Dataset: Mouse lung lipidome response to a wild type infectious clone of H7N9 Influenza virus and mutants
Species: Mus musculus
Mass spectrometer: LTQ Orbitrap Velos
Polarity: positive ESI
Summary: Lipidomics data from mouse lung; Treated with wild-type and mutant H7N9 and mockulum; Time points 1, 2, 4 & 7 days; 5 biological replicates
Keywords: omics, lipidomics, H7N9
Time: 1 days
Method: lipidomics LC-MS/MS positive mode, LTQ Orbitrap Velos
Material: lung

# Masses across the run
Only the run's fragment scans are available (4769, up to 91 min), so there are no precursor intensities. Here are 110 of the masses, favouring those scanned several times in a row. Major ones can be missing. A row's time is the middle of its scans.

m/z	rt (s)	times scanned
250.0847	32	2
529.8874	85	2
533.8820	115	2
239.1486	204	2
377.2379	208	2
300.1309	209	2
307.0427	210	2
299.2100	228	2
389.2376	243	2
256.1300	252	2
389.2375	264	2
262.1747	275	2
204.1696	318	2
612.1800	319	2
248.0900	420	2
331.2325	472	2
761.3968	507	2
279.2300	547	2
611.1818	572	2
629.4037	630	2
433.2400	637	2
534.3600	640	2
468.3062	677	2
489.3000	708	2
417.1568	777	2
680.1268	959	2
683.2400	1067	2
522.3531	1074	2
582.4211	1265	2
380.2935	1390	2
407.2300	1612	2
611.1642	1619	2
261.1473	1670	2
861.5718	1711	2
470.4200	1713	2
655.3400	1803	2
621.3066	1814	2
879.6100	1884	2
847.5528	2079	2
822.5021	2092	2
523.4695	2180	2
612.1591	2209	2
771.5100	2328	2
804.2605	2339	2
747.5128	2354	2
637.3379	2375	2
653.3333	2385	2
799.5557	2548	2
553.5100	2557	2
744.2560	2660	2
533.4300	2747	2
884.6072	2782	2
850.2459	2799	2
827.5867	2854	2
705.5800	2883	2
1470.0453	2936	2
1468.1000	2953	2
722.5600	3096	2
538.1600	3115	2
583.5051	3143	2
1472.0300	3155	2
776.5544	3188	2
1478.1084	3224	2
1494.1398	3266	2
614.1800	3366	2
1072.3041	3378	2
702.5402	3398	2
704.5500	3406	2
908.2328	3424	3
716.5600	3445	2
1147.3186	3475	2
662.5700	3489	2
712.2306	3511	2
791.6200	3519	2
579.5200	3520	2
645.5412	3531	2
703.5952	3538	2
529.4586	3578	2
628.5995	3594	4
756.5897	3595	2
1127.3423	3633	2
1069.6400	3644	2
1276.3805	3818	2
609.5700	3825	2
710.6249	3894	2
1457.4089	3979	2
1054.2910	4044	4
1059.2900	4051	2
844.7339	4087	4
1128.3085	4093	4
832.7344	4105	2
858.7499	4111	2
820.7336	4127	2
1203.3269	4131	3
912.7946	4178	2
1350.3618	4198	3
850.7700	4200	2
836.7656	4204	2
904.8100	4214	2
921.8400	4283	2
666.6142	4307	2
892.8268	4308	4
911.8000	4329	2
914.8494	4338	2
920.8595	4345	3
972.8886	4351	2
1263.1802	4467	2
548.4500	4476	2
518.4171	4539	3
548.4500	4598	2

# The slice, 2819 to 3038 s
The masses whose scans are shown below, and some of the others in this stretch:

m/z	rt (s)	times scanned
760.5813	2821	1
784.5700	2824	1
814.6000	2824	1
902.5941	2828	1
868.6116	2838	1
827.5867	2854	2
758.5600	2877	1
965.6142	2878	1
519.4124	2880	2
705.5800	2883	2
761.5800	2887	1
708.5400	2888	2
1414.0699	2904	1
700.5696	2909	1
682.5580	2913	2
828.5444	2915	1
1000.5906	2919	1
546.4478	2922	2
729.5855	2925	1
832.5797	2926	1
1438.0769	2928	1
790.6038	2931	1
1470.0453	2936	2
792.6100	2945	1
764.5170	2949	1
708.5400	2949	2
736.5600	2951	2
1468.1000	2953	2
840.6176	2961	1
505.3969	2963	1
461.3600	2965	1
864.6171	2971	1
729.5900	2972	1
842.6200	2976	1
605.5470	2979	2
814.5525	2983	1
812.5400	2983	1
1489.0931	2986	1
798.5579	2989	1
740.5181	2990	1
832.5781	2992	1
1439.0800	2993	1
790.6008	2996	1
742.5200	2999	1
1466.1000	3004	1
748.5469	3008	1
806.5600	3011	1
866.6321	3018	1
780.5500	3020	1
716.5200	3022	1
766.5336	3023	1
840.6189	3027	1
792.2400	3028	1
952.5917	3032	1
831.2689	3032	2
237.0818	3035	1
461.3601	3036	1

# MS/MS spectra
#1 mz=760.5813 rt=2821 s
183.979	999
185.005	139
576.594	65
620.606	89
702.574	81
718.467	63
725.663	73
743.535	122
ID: Ion formula C42H83NO8P+; adduct and structure open. Estimated probability 0.98.
Peaks: 702.574 C40H81NO6P+ (loss of C2H2O2)

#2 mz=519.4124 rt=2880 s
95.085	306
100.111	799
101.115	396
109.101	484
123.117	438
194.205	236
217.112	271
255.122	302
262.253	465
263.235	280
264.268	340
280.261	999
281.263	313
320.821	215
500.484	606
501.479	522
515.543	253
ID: Best ion formula, uncertain: C31H55N2O4+. Estimated probability 0.56.
Peaks: 95.085 C7H11+ | 100.111 C6H14N+ | 109.101 C8H13+ | 123.117 C9H15+ | 262.253 C18H32N+ | 264.268 C18H34N+ | 280.261 C18H34NO+

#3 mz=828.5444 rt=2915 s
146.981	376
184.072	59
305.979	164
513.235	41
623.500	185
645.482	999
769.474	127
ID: Ion C46H80NNaO8P+, likely [M+Na]+ of C46H80NO8P; structure open. Estimated probability 0.97. Class: Glycerophospholipids.
Peaks: 146.981 C2H5NaO4P+ | 513.235 C27H39NaO6P+ | 769.474 C43H71NaO8P+ (loss of C3H9N)

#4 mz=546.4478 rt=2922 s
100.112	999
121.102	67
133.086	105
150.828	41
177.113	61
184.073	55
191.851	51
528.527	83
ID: Ion C34H60NO4+, likely [M+H]+ of C34H59NO4; structure open. A better scan would help confirm this. Estimated probability 0.72.
Peaks: 100.112 C6H14N+ | 121.102 C9H13+

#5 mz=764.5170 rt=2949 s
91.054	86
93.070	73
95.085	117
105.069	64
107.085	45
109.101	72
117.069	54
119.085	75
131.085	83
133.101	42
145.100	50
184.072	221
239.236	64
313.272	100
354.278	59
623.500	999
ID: Ion formula C43H75NO8P+; adduct and structure open. Estimated probability 1.00. Class: Glycerophospholipids.
Peaks: 91.054 C7H7+ | 93.070 C7H9+ | 95.085 C7H11+ | 105.069 C8H9+ | 107.085 C8H11+ | 109.101 C8H13+ | 117.069 C9H9+ | 119.085 C9H11+ | 131.085 C10H11+ | 133.101 C10H13+ | 145.100 C11H13+ | 184.072 C5H15NO4P+ | 239.236 C16H31O+ | 313.272 C19H37O3+ | 354.278 C24H36NO+ | 623.500 C41H67O4+

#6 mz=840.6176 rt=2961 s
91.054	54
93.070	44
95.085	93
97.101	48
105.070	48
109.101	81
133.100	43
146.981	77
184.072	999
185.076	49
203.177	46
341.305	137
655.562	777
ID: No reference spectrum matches. Formula: undetermined. By mass alone: 109.101 C8H13+, 95.085 C7H11+, 91.054 C7H7+.

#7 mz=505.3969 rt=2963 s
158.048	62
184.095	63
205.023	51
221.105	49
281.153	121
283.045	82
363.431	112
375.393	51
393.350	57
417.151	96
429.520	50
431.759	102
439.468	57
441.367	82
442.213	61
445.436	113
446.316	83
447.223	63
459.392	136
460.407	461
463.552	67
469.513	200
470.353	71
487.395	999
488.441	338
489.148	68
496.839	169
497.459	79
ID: Best ion formula, uncertain: C30H53N2O4+. Some main peaks are unassigned, so the spectrum may be mixed.

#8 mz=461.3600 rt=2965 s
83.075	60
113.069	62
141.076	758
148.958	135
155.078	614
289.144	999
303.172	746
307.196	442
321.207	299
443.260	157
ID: Best ion formula, uncertain: C29H49O4+. A better scan would help confirm this. Some main peaks are unassigned, so the spectrum may be mixed.

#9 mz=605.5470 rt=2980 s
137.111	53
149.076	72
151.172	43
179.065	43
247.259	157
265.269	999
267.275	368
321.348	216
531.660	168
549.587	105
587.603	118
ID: Ion formula C39H73O4+; adduct and structure open. A better scan would help confirm this. Some main peaks are unassigned, so the spectrum may be mixed.

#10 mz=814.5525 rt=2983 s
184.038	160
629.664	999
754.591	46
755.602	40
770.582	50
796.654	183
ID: Best ion formula, uncertain: C42H82NNaO10P+. Some main peaks are unassigned, so the spectrum may be mixed.

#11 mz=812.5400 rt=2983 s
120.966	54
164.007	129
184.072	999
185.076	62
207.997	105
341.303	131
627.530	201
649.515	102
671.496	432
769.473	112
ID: Ion C44H79NO10P+, likely [M+H]+ of C44H78NO10P; structure open. Estimated probability 0.98.
Peaks: 184.072 C5H15NO4P+ | 341.303 C21H41O3+ | 627.530 C41H71O4+ | 671.496 C38H72O7P+

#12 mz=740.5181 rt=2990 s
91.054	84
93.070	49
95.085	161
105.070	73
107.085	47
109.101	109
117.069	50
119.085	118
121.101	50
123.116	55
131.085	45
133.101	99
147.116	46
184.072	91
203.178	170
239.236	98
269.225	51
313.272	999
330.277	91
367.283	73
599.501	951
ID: Ion formula C41H75NO8P+; adduct and structure open. Estimated probability 1.00.
Peaks: 91.054 C7H7+ | 93.070 C7H9+ | 95.085 C7H11+ | 105.070 C8H9+ | 107.085 C8H11+ | 109.101 C8H13+ | 117.069 C9H9+ | 119.085 C9H11+ | 121.101 C9H13+ | 123.116 C9H15+ | 131.085 C10H11+ | 133.101 C10H13+ | 147.116 C11H15+ | 184.072 C5H15NO4P+ | 203.178 C15H23+ | 239.236 C16H31O+ | 269.225 C20H29+ | 313.272 C19H37O3+ | 330.277 C22H36NO+ | 367.283 C22H39O4+ | 599.501 C39H67O4+

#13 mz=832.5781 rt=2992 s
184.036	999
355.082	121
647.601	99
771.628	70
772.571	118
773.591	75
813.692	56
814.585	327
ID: Ion C48H83NO8P+, likely [M+H]+ of C48H82NO8P; structure open. A better scan would help confirm this. Estimated probability 0.70.
Peaks: 184.036 C4H11NO5P+

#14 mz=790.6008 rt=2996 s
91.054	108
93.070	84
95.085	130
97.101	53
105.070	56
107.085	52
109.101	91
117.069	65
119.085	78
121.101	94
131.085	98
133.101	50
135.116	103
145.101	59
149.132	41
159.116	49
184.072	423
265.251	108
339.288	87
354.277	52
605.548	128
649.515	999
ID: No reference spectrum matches. Formula: undetermined. By mass alone: 145.101 C11H13+, 135.116 C10H15+, 131.085 C10H11+, 121.101 C9H13+, 119.085 C9H11+, 117.069 C9H9+, 109.101 C8H13+, 107.085 C8H11+, 105.070 C8H9+, 97.101 C7H13+, 95.085 C7H11+, 93.070 C7H9+, 91.054 C7H7+.

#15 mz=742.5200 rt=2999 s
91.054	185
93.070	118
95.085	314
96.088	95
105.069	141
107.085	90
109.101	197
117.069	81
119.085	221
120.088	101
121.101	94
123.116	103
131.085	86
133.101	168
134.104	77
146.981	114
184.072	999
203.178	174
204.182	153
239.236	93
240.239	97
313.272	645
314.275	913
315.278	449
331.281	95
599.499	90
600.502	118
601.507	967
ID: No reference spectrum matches. Formula: undetermined. By mass alone: 133.101 C10H13+, 131.085 C10H11+, 123.116 C9H15+, 121.101 C9H13+, 119.085 C9H11+, 117.069 C9H9+, 109.101 C8H13+, 107.085 C8H11+, 105.069 C8H9+, 95.085 C7H11+, 93.070 C7H9+, 91.054 C7H7+. Often a marker: 91.054 (benzyl or tropylium); isomers are possible.

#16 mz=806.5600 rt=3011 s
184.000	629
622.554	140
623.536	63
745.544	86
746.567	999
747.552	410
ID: Best ion formula, uncertain: C46H81NO8P+. Estimated probability 0.51.
Peaks: 184.000 C3H7NO6P+ | 622.554 C42H72NO2+ | 747.552 C44H78NO6P+•

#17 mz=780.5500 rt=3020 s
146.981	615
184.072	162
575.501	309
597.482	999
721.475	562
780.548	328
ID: Ion C42H80NNaO8P+, likely [M+Na]+ of C42H80NO8P; structure open. Estimated probability 0.83. Class: Glycerophospholipids.
Peaks: 146.981 C2H5NaO4P+ | 721.475 C39H71NaO8P+ (loss of C3H9N) | 780.548 C42H80NNaO8P+ (precursor)

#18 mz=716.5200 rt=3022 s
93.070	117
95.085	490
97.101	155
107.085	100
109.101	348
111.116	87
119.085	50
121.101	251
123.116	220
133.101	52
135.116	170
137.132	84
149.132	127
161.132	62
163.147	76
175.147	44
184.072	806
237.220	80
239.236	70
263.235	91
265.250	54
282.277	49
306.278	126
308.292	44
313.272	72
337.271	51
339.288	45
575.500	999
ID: Ion formula C39H75NO8P+; adduct and structure open. Estimated probability 1.00. Class: Glycerophospholipids.
Peaks: 93.070 C7H9+ | 95.085 C7H11+ | 97.101 C7H13+ | 107.085 C8H11+ | 109.101 C8H13+ | 111.116 C8H15+ | 119.085 C9H11+ | 121.101 C9H13+ | 123.116 C9H15+ | 133.101 C10H13+ | 135.116 C10H15+ | 137.132 C10H17+ | 149.132 C11H17+ | 161.132 C12H17+ | 163.147 C12H19+ | 175.147 C13H19+ | 184.072 C5H15NO4P+ | 237.220 C16H29O+ | 239.236 C16H31O+ | 263.235 C18H31O+ | 282.277 C18H36NO+ | 306.278 C20H36NO+ | 308.292 C20H38NO+ | 313.272 C19H37O3+ | 337.271 C21H37O3+ | 339.288 C21H39O3+ | 575.500 C37H67O4+

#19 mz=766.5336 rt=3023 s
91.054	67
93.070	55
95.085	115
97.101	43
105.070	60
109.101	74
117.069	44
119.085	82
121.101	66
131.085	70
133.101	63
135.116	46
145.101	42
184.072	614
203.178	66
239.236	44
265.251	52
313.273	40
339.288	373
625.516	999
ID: Ion formula C43H77NO8P+; adduct and structure open. Estimated probability 1.00. Class: Glycerophospholipids.
Peaks: 91.054 C7H7+ | 93.070 C7H9+ | 95.085 C7H11+ | 97.101 C7H13+ | 105.070 C8H9+ | 109.101 C8H13+ | 117.069 C9H9+ | 119.085 C9H11+ | 121.101 C9H13+ | 131.085 C10H11+ | 133.101 C10H13+ | 135.116 C10H15+ | 145.101 C11H13+ | 184.072 C5H15NO4P+ | 203.178 C15H23+ | 239.236 C16H31O+ | 265.251 C18H33O+ | 313.273 C19H37O3+ | 339.288 C21H39O3+ | 625.516 C41H69O4+

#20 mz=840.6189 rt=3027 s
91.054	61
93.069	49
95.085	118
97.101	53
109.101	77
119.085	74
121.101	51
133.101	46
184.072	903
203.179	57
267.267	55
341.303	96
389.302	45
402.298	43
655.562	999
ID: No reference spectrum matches. Formula: undetermined. By mass alone: 121.101 C9H13+, 119.085 C9H11+, 109.101 C8H13+, 97.101 C7H13+, 95.085 C7H11+, 91.054 C7H7+.

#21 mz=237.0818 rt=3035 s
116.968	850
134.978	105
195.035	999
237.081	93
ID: Likely inorganic or metal-containing ion. Estimated probability 0.93.

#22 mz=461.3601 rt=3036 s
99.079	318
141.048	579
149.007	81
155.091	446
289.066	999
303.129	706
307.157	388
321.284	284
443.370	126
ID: Ion formula C29H49O4+; adduct and structure open. A better scan would help confirm this. Some main peaks are unassigned, so the spectrum may be mixed.

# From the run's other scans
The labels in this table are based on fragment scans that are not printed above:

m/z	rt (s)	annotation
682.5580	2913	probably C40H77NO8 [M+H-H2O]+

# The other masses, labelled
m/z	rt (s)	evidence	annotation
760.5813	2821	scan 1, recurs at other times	C42H83NO8P+ (perhaps background, or a peak's tail)
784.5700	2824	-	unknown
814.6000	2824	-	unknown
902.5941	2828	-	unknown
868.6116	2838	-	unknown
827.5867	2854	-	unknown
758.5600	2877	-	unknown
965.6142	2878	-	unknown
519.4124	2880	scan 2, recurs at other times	tentatively C31H55N2O4+ (perhaps background, or a peak's tail)
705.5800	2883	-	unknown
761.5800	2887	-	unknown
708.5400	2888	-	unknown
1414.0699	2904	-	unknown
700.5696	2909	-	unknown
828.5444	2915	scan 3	probably C46H80NO8P [M+Na]+
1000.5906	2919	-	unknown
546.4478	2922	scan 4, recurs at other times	probably C34H59NO4 [M+H]+ (perhaps background, or a peak's tail)
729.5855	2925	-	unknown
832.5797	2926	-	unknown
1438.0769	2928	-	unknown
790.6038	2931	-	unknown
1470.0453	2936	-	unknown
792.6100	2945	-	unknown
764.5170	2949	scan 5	C43H75NO8P+
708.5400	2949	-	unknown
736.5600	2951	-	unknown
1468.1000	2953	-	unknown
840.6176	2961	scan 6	unknown
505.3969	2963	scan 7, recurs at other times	tentatively C30H53N2O4+ (the spectrum may be mixed) (perhaps background, or a peak's tail)
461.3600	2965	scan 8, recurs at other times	tentatively C29H49O4+ (the spectrum may be mixed) (perhaps background, or a peak's tail)
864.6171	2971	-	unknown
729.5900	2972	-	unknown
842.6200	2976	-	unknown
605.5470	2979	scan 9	probably C39H73O4+ (the spectrum may be mixed)
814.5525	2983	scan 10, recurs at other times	tentatively C42H82NNaO10P+ (the spectrum may be mixed) (perhaps background, or a peak's tail)
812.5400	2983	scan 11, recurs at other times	probably C44H78NO10P [M+H]+ (perhaps background, or a peak's tail)
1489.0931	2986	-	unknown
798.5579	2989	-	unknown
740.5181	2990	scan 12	C41H75NO8P+
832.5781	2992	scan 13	probably C48H82NO8P [M+H]+
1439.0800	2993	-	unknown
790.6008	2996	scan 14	unknown
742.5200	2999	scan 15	unknown
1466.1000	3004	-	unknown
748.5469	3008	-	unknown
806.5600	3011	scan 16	tentatively C46H81NO8P+
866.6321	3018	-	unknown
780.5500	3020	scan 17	probably C42H80NO8P [M+Na]+
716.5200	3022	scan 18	C39H75NO8P+
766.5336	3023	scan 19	C43H77NO8P+
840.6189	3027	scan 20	unknown
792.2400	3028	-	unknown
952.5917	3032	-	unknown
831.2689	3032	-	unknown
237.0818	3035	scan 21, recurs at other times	probably an inorganic or metal-containing ion (perhaps background, or a peak's tail)
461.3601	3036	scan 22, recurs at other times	probably C29H49O4+ (the spectrum may be mixed) (perhaps background, or a peak's tail)